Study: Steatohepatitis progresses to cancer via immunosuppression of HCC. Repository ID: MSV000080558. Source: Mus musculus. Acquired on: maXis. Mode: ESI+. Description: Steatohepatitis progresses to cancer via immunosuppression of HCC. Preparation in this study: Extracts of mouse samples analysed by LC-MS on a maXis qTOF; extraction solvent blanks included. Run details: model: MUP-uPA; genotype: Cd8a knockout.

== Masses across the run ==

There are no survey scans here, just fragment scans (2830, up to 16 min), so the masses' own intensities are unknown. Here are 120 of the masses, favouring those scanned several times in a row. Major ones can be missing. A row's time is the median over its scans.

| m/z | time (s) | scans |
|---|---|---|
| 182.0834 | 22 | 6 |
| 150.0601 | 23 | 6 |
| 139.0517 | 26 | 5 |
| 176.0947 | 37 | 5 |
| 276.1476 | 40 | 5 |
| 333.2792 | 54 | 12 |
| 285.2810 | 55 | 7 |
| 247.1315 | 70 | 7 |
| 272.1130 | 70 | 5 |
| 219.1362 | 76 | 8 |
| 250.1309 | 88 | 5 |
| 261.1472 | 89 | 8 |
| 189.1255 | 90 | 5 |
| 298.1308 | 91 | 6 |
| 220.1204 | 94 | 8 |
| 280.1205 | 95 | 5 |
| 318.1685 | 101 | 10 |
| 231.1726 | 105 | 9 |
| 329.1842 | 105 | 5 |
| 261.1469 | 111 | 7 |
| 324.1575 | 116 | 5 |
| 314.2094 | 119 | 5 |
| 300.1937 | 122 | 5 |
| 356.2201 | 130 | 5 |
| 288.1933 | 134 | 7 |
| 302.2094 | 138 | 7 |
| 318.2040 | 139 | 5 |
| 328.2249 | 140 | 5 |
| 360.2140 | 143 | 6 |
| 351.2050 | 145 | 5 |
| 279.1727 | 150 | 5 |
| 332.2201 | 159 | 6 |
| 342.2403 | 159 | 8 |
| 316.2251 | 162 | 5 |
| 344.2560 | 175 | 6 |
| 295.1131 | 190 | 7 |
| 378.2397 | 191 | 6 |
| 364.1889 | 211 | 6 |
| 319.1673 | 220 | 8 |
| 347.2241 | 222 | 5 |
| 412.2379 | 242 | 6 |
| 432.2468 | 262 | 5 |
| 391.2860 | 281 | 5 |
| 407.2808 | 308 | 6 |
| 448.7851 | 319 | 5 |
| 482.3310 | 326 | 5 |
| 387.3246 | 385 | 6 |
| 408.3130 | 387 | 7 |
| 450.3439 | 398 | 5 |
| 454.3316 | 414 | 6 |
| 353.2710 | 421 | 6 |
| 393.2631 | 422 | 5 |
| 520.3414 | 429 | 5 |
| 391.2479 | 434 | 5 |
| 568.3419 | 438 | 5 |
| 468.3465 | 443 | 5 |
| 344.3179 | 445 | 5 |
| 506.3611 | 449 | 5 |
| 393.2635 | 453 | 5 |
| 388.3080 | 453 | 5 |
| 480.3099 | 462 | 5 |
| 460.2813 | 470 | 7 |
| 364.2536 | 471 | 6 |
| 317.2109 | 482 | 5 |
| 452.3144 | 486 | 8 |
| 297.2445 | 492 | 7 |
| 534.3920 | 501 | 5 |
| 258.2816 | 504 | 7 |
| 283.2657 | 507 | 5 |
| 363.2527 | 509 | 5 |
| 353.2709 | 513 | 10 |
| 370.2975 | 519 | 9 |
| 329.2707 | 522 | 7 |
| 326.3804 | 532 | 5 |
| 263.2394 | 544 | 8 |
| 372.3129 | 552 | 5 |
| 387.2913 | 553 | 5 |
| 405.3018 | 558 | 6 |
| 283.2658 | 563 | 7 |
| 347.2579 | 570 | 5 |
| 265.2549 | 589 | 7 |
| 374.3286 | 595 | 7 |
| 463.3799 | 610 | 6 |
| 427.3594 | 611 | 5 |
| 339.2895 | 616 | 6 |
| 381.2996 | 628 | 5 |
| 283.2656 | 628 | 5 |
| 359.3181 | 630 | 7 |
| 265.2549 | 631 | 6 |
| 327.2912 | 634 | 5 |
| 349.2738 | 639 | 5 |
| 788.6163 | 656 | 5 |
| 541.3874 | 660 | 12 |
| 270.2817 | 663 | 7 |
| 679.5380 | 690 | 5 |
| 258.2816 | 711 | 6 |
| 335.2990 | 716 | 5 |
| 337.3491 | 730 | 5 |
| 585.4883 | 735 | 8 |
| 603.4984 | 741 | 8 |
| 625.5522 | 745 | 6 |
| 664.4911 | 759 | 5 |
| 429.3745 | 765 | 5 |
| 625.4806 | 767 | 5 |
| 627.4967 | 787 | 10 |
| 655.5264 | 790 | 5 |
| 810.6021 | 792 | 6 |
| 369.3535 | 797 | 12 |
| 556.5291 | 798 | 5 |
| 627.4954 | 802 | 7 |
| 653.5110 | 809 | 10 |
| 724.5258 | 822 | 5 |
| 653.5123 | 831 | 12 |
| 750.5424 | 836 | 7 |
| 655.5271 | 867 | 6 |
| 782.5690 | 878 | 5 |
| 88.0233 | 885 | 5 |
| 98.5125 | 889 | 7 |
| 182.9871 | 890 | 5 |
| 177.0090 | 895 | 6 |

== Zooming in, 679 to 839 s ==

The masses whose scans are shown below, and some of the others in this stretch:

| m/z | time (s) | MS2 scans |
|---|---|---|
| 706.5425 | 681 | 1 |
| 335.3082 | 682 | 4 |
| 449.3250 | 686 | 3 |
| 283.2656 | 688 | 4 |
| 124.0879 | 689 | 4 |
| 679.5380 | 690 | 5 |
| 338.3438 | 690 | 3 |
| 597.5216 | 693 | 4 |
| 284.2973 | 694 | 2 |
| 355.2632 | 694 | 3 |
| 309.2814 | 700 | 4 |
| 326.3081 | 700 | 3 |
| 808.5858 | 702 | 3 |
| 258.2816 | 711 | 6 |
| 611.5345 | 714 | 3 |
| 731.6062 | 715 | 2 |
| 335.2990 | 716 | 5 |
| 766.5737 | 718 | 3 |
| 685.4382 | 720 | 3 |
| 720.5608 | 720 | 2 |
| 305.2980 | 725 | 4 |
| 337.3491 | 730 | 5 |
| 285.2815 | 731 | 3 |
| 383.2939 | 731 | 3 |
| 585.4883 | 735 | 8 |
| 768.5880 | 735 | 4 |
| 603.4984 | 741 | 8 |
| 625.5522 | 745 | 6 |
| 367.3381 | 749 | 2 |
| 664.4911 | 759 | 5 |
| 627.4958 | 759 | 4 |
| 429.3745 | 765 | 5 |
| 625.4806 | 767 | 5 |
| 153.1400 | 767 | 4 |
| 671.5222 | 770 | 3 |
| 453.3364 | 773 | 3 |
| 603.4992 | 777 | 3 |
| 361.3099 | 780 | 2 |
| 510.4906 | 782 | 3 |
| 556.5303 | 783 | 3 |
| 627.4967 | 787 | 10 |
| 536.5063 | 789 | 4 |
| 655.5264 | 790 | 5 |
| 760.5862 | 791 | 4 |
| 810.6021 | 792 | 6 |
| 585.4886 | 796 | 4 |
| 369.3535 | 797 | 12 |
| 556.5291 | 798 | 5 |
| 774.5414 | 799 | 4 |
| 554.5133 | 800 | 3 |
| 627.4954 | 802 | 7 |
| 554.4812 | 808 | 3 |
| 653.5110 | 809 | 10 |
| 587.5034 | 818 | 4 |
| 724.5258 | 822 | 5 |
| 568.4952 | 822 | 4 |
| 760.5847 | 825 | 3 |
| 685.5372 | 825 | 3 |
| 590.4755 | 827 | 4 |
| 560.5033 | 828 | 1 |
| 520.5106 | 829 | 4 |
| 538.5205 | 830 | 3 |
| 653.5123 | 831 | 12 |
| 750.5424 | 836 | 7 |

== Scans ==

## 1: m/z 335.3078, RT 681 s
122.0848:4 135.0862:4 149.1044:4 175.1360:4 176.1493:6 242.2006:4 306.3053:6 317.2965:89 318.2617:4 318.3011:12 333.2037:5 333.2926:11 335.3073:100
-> Tentative composition C21H39N2O+. (p = 0.62).
Annotated peaks: 317.2965 C21H37N2+ (H2O lost) | 335.3073 precursor

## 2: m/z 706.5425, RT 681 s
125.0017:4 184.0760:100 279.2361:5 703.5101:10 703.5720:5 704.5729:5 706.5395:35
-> Fragments are those of a phosphatidylcholine. Mass fits PC 30:0, C38H76NO8P, as [M+H]+.
Annotated peaks: 125.0017 C2H6O4P+ | 184.0760 C12H10NO+ | 706.5395 precursor

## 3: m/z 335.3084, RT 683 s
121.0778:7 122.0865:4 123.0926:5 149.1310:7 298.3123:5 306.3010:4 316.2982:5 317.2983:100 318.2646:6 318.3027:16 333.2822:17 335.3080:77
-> Tentative composition C21H39N2O+. This scan alone may not settle the call. (p = 0.81).
Annotated peaks: 121.0778 C7H9N2+ | 123.0926 C7H11N2+ | 317.2983 C21H37N2+ (H2O lost) | 335.3080 precursor

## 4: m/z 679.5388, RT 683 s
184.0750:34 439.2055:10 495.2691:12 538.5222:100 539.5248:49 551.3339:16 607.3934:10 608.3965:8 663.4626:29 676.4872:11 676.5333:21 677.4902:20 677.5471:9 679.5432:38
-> Tentative composition C36H76N2O7P+. (p = 0.61).
Annotated peaks: 184.0750 C5H15NO4P+ | 538.5222 C34H68NO3+ | 679.5432 precursor

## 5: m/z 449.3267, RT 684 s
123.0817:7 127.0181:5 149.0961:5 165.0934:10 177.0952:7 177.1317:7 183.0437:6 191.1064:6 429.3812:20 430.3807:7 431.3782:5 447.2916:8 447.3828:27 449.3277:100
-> Tentative composition C25H46NaO5+. Another ion of the same compound would help confirm this.

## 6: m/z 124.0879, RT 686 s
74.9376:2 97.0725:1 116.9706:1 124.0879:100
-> Tentative composition C6H10N3+. This scan alone may not settle the call.

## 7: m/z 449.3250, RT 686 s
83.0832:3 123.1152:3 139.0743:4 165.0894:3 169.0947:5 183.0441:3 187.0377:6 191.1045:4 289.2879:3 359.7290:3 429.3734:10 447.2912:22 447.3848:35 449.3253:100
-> Tentative composition C25H46NaO5+. Another ion of the same compound would help confirm this.

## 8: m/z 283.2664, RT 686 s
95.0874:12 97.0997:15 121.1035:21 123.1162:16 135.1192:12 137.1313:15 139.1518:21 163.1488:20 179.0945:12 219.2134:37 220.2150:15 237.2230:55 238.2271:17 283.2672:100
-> Tentative composition C18H35O2+. This scan alone may not settle the call.

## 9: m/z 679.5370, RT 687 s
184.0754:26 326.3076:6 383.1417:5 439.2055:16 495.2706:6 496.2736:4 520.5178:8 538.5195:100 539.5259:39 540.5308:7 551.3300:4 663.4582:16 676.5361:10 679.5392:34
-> Tentative composition C36H76N2O7P+. (p = 0.61).
Annotated peaks: 326.3076 C20H40NO2+ | 538.5195 C34H68NO3+ | 679.5392 precursor

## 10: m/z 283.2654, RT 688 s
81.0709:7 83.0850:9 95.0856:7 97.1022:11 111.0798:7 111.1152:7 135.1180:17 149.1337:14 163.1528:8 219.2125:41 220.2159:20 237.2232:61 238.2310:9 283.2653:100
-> Likely formula C18H34O2 ([M+H]+, ion C18H35O2+). (p = 0.85). Class: Fatty Acyls.
Annotated peaks: 81.0709 C6H9+ | 83.0850 C6H11+ | 95.0856 C7H11+ | 97.1022 C7H13+ | 111.0798 C7H11O+ | 135.1180 C10H15+ | 149.1337 C11H17+ | 219.2125 C16H27+ | 237.2232 C16H29O+ (C2H6O lost) | 283.2653 precursor

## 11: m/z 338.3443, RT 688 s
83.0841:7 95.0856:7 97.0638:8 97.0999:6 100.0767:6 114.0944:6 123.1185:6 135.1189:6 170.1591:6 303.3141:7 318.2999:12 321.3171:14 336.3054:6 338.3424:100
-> Tentative composition C22H44NO+.

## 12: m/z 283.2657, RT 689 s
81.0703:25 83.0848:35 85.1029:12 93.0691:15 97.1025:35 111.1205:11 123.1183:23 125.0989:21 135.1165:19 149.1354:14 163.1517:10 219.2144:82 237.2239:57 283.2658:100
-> The ion is C18H35O2+. (p = 1.00). Class: Fatty Acyls.
Annotated peaks: 81.0703 C6H9+ | 83.0848 C6H11+ | 85.1029 C6H13+ | 93.0691 C7H9+ | 97.1025 C7H13+ | 123.1183 C9H15+ | 135.1165 C10H15+ | 237.2239 C16H29O+ (C2H6O lost) | 283.2658 precursor

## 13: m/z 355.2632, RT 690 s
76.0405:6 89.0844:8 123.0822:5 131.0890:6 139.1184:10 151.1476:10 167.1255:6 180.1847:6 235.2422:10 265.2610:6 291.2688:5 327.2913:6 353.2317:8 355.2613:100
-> Tentative composition C22H36NaO2+. This scan alone may not settle the call.

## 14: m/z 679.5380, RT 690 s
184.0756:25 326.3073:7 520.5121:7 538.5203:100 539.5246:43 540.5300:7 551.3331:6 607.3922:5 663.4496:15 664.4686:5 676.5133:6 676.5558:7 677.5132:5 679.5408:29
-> Tentative composition C36H76N2O7P+. (p = 0.61).
Annotated peaks: 326.3073 C20H40NO2+ | 520.5121 C34H66NO2+ | 538.5203 C34H68NO3+ | 679.5408 precursor

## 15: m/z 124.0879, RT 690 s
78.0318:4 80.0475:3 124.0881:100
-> Tentative composition C6H10N3+. This scan alone may not settle the call.

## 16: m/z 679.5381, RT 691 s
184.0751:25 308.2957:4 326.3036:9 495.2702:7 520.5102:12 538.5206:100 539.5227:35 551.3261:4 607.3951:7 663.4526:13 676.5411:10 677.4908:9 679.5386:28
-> Tentative composition C36H76N2O7P+. (p = 0.61).
Annotated peaks: 308.2957 C20H38NO+ | 520.5102 C34H66NO2+ | 538.5206 C34H68NO3+ | 679.5386 precursor

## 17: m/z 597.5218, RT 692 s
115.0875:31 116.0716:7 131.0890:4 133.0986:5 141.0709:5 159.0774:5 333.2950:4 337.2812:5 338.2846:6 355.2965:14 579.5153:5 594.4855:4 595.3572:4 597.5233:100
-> Likely formula C35H68N2O5 ([M+H]+, ion C35H69N2O5+). (p = 0.98). Class: Carboxylic acids and derivatives.
Structure candidates for C35H68N2O5 [M+H]+, most likely first: CCCCCCCCCCCCC(CC(=O)NC(CCCN)C(=O)O)OC(=O)CCCCCCCCCCCC(C)C (in silico) (0.07) | CCCCCCCCCCCCCCC(=O)OC(CCCCCCC)CCCCCCC(=O)NC(CCCN)C(=O)O (0.06) | CCCCCCCCCCCCCCC(=O)OC(CCCCCCCCCCCC)CC(=O)NC(CCCN)C(=O)O (in silico) (0.03) | CC(C)CCCCCCCCCCCC(=O)OC(CCCCCCCCCC(C)C)CC(=O)NC(CCCN)C(=O)O (in silico) (0.03) | other (0.81)
Annotated peaks: 115.0875 C5H11N2O+ | 116.0716 C5H10NO2+ | 133.0986 C5H13N2O2+ | 141.0709 C11H9+ | 159.0774 C6H11N2O3+ | 355.2965 C20H39N2O3+ | 579.5153 C35H67N2O4+ (H2O lost) | 597.5233 precursor

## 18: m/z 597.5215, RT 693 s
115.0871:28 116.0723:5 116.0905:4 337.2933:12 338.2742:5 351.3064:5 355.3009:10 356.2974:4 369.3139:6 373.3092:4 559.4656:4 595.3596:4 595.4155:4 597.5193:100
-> [M+H]+ of C35H68N2O5; probably CCCCCCCCCCCCCCC(=O)OC(CCCCCCC)CCCCCCC(=O)NC(CCCN)C(=O)O or a near isomer.

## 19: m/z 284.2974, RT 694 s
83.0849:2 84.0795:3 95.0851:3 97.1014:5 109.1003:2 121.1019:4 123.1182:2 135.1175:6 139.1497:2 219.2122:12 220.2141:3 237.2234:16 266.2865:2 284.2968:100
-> Likely formula C18H37NO ([M+H]+, ion C18H38NO+).

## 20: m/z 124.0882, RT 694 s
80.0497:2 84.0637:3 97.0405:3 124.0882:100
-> Tentative composition C6H10N3+. This scan alone may not settle the call.

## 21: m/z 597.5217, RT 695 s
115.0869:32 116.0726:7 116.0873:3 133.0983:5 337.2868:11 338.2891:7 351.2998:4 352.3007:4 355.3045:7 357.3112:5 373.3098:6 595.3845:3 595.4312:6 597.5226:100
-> Likely formula C35H68N2O5 ([M+H]+, ion C35H69N2O5+). (p = 0.82). Class: Carboxylic acids and derivatives.
Structure candidates for C35H68N2O5 [M+H]+, most likely first: CCCCCCCCCCCCCCC(=O)OC(CCCCCCC)CCCCCCC(=O)NC(CCCN)C(=O)O (0.19) | CCCCCCCCCCCCC(=O)OC(CCCCCCCC)CCCCCCCC(=O)NC(CCCN)C(=O)O (0.10) | 5-amino-2-(9-decanoyloxyicosanoylamino)pentanoic acid, CCCCCCCCCCCC(CCCCCCCC(=O)NC(CCCN)C(=O)O)OC(=O)CCCCCCCCC (0.08) | 5-amino-2-(9-undecanoyloxynonadecanoylamino)pentanoic acid, CCCCCCCCCCC(=O)OC(CCCCCCCCCC)CCCCCCCC(=O)NC(CCCN)C(=O)O (0.07) | 5-amino-2-(9-dodecanoyloxyoctadecanoylamino)pentanoic acid, CCCCCCCCCCCC(=O)OC(CCCCCCCCC)CCCCCCCC(=O)NC(CCCN)C(=O)O (0.06) | other (0.50)
Annotated peaks: 115.0869 C5H11N2O+ | 133.0983 C5H13N2O2+ | 337.2868 C20H37N2O2+ | 351.2998 C21H39N2O2+ | 357.3112 C20H41N2O3+ | 373.3098 C20H41N2O4+ | 597.5226 precursor

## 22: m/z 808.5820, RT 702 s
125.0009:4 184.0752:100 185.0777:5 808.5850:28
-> Likely formula C42H82NO11P ([M+H]+, ion C42H83NO11P+). (p = 0.87). Class: Glycerophospholipids.
Annotated peaks: 125.0009 C2H6O4P+

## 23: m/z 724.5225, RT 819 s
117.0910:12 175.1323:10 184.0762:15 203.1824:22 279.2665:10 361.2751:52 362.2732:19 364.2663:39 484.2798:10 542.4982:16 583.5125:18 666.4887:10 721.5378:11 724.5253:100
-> Tentative composition C39H76NNaO7P+. Another ion of the same compound would help confirm this. (p = 0.52).
Annotated peaks: 117.0910 C6H13O2+ | 175.1323 C9H19O3+ | 184.0762 C12H10NO+ | 279.2665 C17H36NaO+ | 364.2663 C25H34NO+ | 484.2798 C23H44NNaO6P+ | 724.5253 precursor

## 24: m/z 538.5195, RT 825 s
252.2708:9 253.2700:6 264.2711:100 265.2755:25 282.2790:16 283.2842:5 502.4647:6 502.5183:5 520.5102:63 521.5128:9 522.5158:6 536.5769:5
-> [M+H]+ of Cer 18:1;O2/16:0, C34H67NO3 (rule-based lipid annotation). Double-bond positions are not determined.
Annotated peaks: 252.2708 C17H34N+ | 264.2711 C18H34N+ | 282.2790 C18H36NO+ | 520.5102 C34H66NO2+ (H2O lost)

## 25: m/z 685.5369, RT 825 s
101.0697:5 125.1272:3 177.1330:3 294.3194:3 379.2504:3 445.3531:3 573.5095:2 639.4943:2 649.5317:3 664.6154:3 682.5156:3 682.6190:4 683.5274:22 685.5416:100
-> Neutral losses: C2H6O to 639.4943.

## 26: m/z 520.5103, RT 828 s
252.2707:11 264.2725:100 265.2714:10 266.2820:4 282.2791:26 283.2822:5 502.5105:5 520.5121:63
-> Elutes with scan 24, and together they fit one molecule, C34H67NO3, as [M+H]+ there and [M+H-H2O]+ here. So this ion is probably C34H66NO2+.

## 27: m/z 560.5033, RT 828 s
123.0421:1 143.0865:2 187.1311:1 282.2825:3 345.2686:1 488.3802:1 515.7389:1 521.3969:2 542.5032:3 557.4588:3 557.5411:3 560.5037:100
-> Elutes with scan 24, and the two masses fit one molecule, C34H67NO3, as [M+H]+ there and [M+Na]+ here. Going by this scan only: The ion is C36H66NO3+. This scan alone may not settle the call.

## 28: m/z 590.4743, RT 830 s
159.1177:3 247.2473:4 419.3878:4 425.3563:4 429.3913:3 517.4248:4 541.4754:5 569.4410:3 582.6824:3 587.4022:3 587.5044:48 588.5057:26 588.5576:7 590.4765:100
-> Tentative composition C34H65NNaO5+. Another ion of the same compound would help confirm this.

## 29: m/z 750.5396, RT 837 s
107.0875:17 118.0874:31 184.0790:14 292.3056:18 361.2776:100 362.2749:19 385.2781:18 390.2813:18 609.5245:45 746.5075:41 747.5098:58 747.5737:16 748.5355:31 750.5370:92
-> Neutral losses: C2H8NO4P to 609.5245. Low-mass fragments fit 118.0874 C5H12NO2+, 107.0875 C8H11+.

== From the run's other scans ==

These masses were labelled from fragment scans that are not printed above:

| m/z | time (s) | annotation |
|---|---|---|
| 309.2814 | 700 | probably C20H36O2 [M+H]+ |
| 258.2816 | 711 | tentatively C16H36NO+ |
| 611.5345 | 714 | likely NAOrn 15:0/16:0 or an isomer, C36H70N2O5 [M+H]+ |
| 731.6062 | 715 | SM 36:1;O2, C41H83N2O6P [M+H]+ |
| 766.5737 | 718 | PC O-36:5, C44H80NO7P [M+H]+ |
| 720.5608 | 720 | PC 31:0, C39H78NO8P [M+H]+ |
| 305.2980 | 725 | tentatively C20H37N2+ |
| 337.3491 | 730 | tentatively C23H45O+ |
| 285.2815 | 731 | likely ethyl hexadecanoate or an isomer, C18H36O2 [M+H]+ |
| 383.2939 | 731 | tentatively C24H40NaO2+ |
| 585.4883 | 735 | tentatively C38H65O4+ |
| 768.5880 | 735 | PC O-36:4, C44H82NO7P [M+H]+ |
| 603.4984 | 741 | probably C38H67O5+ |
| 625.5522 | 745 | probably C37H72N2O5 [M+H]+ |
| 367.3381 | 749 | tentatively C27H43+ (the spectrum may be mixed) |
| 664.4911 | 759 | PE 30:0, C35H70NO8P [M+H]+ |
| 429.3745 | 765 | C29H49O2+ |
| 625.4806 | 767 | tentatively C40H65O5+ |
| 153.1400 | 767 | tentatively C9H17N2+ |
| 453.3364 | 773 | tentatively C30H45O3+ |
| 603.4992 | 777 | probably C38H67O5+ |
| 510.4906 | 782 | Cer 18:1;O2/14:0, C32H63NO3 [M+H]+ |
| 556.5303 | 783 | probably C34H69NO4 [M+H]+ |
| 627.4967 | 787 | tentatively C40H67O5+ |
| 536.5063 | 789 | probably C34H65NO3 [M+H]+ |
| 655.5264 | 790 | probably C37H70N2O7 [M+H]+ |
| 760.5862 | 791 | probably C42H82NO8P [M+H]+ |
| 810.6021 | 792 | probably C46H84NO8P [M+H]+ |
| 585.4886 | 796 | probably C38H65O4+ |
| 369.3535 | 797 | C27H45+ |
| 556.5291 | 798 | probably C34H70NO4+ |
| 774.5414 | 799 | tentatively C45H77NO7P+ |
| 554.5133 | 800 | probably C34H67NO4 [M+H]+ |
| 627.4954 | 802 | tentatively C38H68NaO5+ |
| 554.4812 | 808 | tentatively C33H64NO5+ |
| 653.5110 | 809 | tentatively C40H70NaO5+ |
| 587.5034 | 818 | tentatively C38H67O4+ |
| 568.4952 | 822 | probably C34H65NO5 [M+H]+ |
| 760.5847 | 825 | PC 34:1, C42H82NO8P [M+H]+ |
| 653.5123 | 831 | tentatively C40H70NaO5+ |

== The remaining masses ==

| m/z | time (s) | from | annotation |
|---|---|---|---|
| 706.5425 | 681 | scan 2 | PC 30:0, C38H76NO8P [M+H]+ |
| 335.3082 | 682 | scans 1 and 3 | tentatively C21H39N2O+ |
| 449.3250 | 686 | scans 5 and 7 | tentatively C25H46NaO5+ |
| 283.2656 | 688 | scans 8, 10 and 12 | probably C18H34O2 [M+H]+ |
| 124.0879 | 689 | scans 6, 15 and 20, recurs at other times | tentatively C6H10N3+ (perhaps background, or a peak's tail) |
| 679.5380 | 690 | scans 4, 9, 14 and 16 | tentatively C36H76N2O7P+ |
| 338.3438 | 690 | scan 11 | tentatively C22H44NO+ |
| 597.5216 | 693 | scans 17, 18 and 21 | likely CCCCCCCCCCCCCCC(=O)OC(CCCCCCC)CCCCCCC(=O)NC(CCCN)C(=O)O or an isomer, C35H68N2O5 [M+H]+ |
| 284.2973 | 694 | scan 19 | probably C18H37NO [M+H]+ |
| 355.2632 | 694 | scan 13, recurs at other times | tentatively C22H36NaO2+ (perhaps background, or a peak's tail) |
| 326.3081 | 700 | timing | probably [M+NH4]+ of the molecule that gives 309.2814 (C20H36O2) |
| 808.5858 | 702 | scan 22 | probably C42H82NO11P [M+H]+ |
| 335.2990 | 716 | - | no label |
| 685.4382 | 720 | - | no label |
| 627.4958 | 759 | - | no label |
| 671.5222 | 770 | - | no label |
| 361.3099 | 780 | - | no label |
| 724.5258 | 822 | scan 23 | tentatively C39H76NNaO7P+ |
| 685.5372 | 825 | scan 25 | no label |
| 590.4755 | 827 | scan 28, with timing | probably [M+Na]+ of the molecule that gives 568.4952 (C34H65NO5) |
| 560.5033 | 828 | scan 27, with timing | probably C36H66NO3+, though it may just be [M+Na]+ of the molecule that gives 538.5205 (Cer 18:1;O2/16:0) |
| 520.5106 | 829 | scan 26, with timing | probably [M+H-H2O]+ of the molecule that gives 538.5205 (Cer 18:1;O2/16:0) |
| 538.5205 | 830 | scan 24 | Cer 18:1;O2/16:0, C34H67NO3 [M+H]+ |
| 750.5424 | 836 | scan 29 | no label |

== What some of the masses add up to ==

- At 700 s, 2 masses probably come from one molecule, C20H36O2: 309.2814 [M+H]+ and 326.3081 [M+NH4]+.
- At 822 s, 2 masses probably come from one molecule, C34H65NO5: 568.4952 [M+H]+ and 590.4755 [M+Na]+.
- At 830 s, 2 masses probably come from one molecule, Cer 18:1;O2/16:0 (C34H67NO3): 538.5205 [M+H]+ and 520.5106 [M+H-H2O]+.